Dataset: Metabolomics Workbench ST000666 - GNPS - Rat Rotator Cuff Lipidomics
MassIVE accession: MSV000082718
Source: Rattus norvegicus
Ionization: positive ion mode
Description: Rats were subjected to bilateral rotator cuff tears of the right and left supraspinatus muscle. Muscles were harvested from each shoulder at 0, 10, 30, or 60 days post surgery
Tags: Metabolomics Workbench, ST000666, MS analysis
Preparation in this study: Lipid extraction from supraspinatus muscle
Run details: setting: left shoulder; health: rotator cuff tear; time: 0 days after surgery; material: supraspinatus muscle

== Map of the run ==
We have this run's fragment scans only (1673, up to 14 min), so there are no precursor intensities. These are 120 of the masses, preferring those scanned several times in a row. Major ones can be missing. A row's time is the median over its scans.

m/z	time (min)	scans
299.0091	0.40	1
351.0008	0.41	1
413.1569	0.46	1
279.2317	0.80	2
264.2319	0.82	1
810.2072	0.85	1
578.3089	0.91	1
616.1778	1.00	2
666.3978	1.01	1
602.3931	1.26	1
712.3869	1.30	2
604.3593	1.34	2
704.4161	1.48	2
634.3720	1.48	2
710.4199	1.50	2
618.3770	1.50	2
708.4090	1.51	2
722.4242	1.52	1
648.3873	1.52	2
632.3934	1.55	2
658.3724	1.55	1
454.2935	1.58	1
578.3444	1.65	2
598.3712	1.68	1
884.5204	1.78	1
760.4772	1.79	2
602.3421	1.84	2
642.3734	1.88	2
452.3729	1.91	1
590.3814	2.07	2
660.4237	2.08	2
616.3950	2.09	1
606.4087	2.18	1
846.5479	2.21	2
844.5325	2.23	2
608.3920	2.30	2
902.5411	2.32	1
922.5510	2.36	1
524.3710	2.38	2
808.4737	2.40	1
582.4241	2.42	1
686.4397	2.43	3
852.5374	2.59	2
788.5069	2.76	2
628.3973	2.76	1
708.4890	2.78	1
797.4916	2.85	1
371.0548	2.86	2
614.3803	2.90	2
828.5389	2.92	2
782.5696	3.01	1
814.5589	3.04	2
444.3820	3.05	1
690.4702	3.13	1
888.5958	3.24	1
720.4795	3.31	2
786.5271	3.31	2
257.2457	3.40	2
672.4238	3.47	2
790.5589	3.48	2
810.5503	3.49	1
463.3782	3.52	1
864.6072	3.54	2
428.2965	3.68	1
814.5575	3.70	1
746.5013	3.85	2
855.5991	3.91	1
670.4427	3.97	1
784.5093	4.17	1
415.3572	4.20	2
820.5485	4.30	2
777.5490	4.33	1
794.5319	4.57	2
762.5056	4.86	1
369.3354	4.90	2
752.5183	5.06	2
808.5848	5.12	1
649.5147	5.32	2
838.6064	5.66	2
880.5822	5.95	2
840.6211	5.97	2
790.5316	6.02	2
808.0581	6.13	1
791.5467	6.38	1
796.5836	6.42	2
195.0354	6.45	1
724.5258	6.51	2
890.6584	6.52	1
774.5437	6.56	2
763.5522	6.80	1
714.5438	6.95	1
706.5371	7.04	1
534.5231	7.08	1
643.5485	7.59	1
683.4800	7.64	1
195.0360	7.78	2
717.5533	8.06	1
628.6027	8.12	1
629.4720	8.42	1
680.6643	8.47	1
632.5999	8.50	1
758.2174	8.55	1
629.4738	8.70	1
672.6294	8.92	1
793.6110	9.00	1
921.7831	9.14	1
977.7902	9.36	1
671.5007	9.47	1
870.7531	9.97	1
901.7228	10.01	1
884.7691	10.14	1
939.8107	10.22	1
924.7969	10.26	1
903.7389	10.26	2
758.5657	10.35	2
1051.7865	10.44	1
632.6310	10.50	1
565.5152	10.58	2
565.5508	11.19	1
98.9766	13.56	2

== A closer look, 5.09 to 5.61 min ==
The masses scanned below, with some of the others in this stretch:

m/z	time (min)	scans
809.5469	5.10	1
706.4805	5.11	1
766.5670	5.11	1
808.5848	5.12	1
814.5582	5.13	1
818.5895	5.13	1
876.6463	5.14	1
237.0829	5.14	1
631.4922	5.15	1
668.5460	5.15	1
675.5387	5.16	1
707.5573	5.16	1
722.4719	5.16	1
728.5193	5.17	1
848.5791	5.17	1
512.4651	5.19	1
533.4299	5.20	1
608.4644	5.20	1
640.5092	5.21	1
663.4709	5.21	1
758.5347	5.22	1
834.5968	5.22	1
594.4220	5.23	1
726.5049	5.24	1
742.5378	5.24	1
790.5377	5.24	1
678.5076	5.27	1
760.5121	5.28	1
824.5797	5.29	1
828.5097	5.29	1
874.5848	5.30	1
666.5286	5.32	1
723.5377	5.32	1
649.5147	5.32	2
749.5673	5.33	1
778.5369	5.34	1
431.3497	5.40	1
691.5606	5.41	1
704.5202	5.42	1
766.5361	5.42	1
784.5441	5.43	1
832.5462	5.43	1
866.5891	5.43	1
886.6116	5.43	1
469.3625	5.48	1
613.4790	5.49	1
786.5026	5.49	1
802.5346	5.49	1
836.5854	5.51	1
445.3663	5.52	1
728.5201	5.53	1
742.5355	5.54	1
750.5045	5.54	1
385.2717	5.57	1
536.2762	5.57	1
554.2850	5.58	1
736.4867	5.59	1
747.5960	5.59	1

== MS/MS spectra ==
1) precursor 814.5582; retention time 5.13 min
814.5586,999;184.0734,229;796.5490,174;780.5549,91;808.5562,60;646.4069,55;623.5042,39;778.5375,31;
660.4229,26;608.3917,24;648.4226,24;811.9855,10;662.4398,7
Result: Best ion formula, uncertain: C44H81NO10P+. Class: Glycerophospholipids.
Fragment ions: 608.3917 C30H59NO9P+ | 646.4069 C33H61NO9P+ | 648.4226 C33H63NO9P+ | 660.4229 C34H63NO9P+ | 778.5375 C44H77NO8P+ | 796.5490 C44H79NO9P+ | 814.5586 C44H81NO10P+ precursor

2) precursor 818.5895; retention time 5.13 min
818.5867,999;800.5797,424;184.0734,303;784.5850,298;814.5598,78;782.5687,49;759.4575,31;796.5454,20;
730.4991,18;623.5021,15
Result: Tentatively the lipid PC 36:2;O2 (C44H84NO10P, [M+H]+).
Fragment ions: 730.4991 C39H73NO9P+ | 782.5687 C44H81NO8P+ | 800.5797 C44H83NO9P+ | 818.5867 C44H85NO10P+ precursor

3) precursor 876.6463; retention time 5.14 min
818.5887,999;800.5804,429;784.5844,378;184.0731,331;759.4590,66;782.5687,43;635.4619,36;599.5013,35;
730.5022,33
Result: Best ion formula, uncertain: C51H91NO8P+.

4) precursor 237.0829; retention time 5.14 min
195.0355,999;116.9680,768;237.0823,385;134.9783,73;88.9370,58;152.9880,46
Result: Likely inorganic or metal-containing ion.

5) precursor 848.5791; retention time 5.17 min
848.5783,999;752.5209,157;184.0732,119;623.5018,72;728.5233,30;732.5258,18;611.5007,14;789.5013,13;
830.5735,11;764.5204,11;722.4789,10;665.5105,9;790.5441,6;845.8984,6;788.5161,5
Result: Ion C48H83NO9P+, likely [M+H]+ of C48H82NO9P; structure open.
Fragment ions: 722.4789 C40H69NO8P+ | 732.5258 C47H73O4P+• | 752.5209 C42H75NO8P+ | 764.5204 C43H75NO8P+ | 830.5735 C48H81NO8P+ | 848.5783 C48H83NO9P+ precursor

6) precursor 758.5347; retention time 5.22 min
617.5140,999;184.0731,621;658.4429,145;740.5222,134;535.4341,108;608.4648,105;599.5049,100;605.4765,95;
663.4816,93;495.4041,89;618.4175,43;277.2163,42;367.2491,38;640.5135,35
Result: Best ion formula, uncertain: C41H77NO9P+. A better scan would help confirm this.
Fragment ions: 277.2163 C18H29O2+ | 495.4041 C30H55O5+ | 535.4341 C33H59O5+ | 599.5049 C39H67O4+ | 605.4765 C37H65O6+ | 617.5140 C39H69O5+ | 658.4429 C35H65NO8P+ | 740.5222 C41H75NO8P+

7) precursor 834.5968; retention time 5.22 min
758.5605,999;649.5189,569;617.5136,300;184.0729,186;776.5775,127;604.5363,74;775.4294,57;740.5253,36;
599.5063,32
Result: Likely the lipid PC 40:6 (C48H84NO8P, [M+H]+).
Fragment ions: 617.5136 C39H69O5+

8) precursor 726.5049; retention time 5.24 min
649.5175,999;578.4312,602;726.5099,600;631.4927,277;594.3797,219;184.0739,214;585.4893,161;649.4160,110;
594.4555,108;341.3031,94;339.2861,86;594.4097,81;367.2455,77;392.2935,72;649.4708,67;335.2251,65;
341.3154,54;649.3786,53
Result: Best ion formula, uncertain: C40H73NO8P+. Class: Glycerophospholipids.
Fragment ions: 585.4893 C38H65O4+ | 726.5099 C40H73NO8P+ precursor

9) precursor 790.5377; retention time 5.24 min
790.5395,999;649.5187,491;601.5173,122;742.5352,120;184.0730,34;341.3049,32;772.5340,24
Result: Best ion formula, uncertain: C45H77NO8P+. Class: Glycerophospholipids.
Fragment ions: 341.3049 C21H41O3+ | 601.5173 C39H69O4+ | 649.5187 C43H69O4+ | 790.5395 C45H77NO8P+ precursor

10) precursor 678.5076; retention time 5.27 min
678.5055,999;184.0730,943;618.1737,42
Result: Likely the lipid PC 28:0 (C36H72NO8P, [M+H]+).

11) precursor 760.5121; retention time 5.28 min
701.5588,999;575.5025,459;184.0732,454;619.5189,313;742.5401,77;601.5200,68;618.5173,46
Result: PS 34:2, C40H74NO10P, [M+H]+; phosphatidylserine by its class-specific fragments.
Fragment ions: 575.5025 C37H67O4+ | 601.5200 C39H69O4+ | 619.5189 C39H72O3P+

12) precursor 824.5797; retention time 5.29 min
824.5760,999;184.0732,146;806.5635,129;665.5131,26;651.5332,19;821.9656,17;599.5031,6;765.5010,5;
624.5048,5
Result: Best ion formula, uncertain: C46H83NO9P+.
Fragment ions: 599.5031 C39H67O4+ | 824.5760 C46H83NO9P+ precursor

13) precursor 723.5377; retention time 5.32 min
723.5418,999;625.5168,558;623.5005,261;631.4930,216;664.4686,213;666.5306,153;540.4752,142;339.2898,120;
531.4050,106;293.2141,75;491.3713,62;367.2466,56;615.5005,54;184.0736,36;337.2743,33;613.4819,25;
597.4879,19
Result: Best ion formula, uncertain: C39H77N2NaO6P+.
Fragment ions: 664.4686 C36H68NNaO6P+ | 723.5418 C39H77N2NaO6P+ precursor

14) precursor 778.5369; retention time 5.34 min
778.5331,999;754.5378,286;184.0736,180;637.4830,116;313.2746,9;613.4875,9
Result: [M+H]+ of PC 36:6, C44H76NO8P (rule-based lipid annotation).

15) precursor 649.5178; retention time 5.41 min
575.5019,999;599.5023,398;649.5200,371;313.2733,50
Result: Best ion formula, uncertain: C43H69O4+.

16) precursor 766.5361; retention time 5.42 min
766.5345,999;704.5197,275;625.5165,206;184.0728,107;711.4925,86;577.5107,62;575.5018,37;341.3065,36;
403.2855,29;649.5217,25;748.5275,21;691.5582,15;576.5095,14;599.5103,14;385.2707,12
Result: Best ion formula, uncertain: C43H77NO8P+.

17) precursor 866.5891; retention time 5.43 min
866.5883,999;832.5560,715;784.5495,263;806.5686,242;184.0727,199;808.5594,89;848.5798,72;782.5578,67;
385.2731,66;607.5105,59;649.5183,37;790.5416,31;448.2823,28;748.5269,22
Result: Best ion formula, uncertain: C48H85NO10P+.
Fragment ions: 607.5105 C41H67O3+ | 784.5495 C43H79NO9P+ | 790.5416 C45H77NO8P+ | 806.5686 C46H81NO8P+ | 808.5594 C46H81O9P+• | 848.5798 C48H83NO9P+ | 866.5883 C48H85NO10P+ precursor

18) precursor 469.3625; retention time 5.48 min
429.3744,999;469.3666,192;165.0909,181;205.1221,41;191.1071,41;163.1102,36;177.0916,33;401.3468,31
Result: Ion C29H50NaO3+, likely [M+Na]+ of C29H50O3; structure open.
Possible structures for C29H50O3 [M+Na]+ (probability): 15% Cc1c(O)c(C)c2c(c1CO)OC(C)(CCCC(C)CCCC(C)CCCC(C)C)CC2 | 10% 13-hydroxy-alpha-tocopherol, Cc1c(C)c2c(c(C)c1O)CCC(C)(CCCC(C)CCCC(C)CCCC(C)CO)O2 | 9% Tocopherylquinone, CC1=C(C)C(=O)C(CCC(C)(O)CCCC(C)CCCC(C)CCCC(C)C)=C(C)C1=O | 7% Cc1c(C)c2c(c(C)c1O)CCC(C)(CCCC(C)CCCC(C)CCCC(C)(C)O)O2 | 59% something else
Fragment ions: 165.0909 C10H13O2+ | 191.1071 C12H15O2+ | 205.1221 C13H17O2+ | 429.3744 C29H49O2+ | 469.3666 C29H50NaO3+ precursor

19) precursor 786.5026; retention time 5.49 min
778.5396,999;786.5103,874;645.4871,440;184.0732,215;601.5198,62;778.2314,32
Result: Best ion formula, uncertain: C45H73NO8P+. A better scan would help confirm this.

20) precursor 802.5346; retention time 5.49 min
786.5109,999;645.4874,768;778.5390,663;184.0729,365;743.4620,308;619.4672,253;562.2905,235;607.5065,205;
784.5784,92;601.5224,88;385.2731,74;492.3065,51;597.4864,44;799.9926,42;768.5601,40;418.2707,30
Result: Likely the lipid PC 38:8 (C46H76NO8P, [M+H]+).
Fragment ions: 492.3065 C24H47NO7P+ | 562.2905 C30H45NO7P+ | 743.4620 C43H68O8P+ | 786.5109 C45H73NO8P+

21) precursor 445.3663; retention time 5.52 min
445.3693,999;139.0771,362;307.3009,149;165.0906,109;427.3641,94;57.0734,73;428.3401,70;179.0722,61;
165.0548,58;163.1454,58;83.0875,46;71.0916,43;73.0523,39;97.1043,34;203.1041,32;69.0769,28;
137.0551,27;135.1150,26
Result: Composition C29H49O3+; not identified further. A better scan would help confirm this.

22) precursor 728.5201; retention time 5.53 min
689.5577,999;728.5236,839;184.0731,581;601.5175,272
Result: Lipid: PC 32:3 (C40H74NO8P, [M+H]+).
Fragment ions: 601.5175 C39H69O4+ | 728.5236 C40H75NO8P+ precursor

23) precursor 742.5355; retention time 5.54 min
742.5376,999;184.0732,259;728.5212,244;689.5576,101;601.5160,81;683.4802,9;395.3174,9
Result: Composition C41H77NO8P+; not identified further. Class: Glycerophospholipids.
Fragment ions: 601.5160 C39H69O4+ | 728.5212 C40H75NO8P+ | 742.5376 C41H77NO8P+ precursor

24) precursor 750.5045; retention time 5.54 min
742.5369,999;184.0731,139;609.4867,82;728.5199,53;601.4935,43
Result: Appears at about the same time as scan 22, and the two masses fit one molecule, C40H74NO8P, as [M+H]+ there and [M+Na]+ here. So this ion is probably C40H74NNaO8P+.

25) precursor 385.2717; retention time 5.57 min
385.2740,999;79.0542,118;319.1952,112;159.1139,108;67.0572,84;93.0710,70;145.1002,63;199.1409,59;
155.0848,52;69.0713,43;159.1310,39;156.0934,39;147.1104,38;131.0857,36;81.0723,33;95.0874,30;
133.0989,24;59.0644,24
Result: Small ions: 155.0848 C12H11+, 131.0857 C10H11+, 79.0542 C6H7+. No formula scored well. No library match.

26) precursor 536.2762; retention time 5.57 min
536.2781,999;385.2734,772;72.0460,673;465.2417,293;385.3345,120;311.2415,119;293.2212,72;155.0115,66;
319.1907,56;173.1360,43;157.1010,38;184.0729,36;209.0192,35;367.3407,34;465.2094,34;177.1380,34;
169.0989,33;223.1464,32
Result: Best ion formula, uncertain: C28H43NO7P+.
Fragment ions: 157.1010 C12H13+ | 169.0989 C6H18O3P+ | 223.1464 C10H24O3P+ | 319.1907 C19H27O4+ | 385.2734 C25H37O3+ | 385.3345 C26H43NO+• | 465.2417 C25H38O6P+ | 536.2781 C28H43NO7P+ precursor

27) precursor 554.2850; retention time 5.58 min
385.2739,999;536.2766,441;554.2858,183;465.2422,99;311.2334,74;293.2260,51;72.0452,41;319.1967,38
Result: Losses from the precursor: H2O to 536.2766. Candidate ion formulas, none certain: C25H45N3NaO7S+, score 0.35. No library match.

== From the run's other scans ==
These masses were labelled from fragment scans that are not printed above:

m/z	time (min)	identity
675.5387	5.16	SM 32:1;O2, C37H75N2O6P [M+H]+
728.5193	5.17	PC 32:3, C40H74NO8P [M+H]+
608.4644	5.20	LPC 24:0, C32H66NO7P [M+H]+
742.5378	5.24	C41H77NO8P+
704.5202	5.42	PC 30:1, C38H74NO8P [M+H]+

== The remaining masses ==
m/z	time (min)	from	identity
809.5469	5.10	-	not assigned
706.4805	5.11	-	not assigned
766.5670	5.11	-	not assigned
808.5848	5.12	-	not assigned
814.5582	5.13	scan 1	tentatively C44H81NO10P+
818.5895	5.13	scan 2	tentatively PC 36:2;O2, C44H84NO10P [M+H]+
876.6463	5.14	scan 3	tentatively C51H91NO8P+
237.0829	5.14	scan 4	probably an inorganic or metal-containing ion
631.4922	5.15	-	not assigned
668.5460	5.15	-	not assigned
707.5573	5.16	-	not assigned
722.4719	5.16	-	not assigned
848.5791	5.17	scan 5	probably C48H82NO9P [M+H]+
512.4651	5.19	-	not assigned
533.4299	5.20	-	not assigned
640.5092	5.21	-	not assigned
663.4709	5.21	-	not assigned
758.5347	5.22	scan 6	tentatively C41H77NO9P+
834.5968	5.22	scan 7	likely PC 40:6, C48H84NO8P [M+H]+
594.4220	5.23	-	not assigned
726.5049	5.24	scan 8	tentatively C40H73NO8P+
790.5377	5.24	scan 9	tentatively C45H77NO8P+
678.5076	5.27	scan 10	likely PC 28:0, C36H72NO8P [M+H]+
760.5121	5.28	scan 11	PS 34:2, C40H74NO10P [M+H]+
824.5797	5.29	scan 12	tentatively C46H83NO9P+
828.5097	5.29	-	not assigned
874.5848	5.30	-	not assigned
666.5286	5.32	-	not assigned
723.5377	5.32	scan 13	tentatively C39H77N2NaO6P+
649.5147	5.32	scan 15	tentatively C43H69O4+
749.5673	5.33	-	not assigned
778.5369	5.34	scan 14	PC 36:6, C44H76NO8P [M+H]+
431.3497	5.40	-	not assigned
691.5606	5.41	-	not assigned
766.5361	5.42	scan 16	tentatively C43H77NO8P+
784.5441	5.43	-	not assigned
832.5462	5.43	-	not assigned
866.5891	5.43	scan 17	tentatively C48H85NO10P+
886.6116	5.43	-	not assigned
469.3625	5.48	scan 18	probably C29H50O3 [M+Na]+
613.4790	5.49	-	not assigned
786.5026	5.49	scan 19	tentatively C45H73NO8P+
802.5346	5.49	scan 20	likely PC 38:8, C46H76NO8P [M+H]+
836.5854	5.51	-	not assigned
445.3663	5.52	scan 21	probably C29H49O3+
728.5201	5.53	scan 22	PC 32:3, C40H74NO8P [M+H]+
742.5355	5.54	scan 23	C41H77NO8P+
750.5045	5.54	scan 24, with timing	probably [M+Na]+ of the molecule that gives 728.5201 (PC 32:3)
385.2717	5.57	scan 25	not assigned
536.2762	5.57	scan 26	tentatively C28H43NO7P+
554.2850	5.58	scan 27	not assigned
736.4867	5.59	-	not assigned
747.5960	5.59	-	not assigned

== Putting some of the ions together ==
- At 5.53 min, 2 masses probably come from one molecule, PC 32:3 (C40H74NO8P): 728.5201 [M+H]+ and 750.5045 [M+Na]+.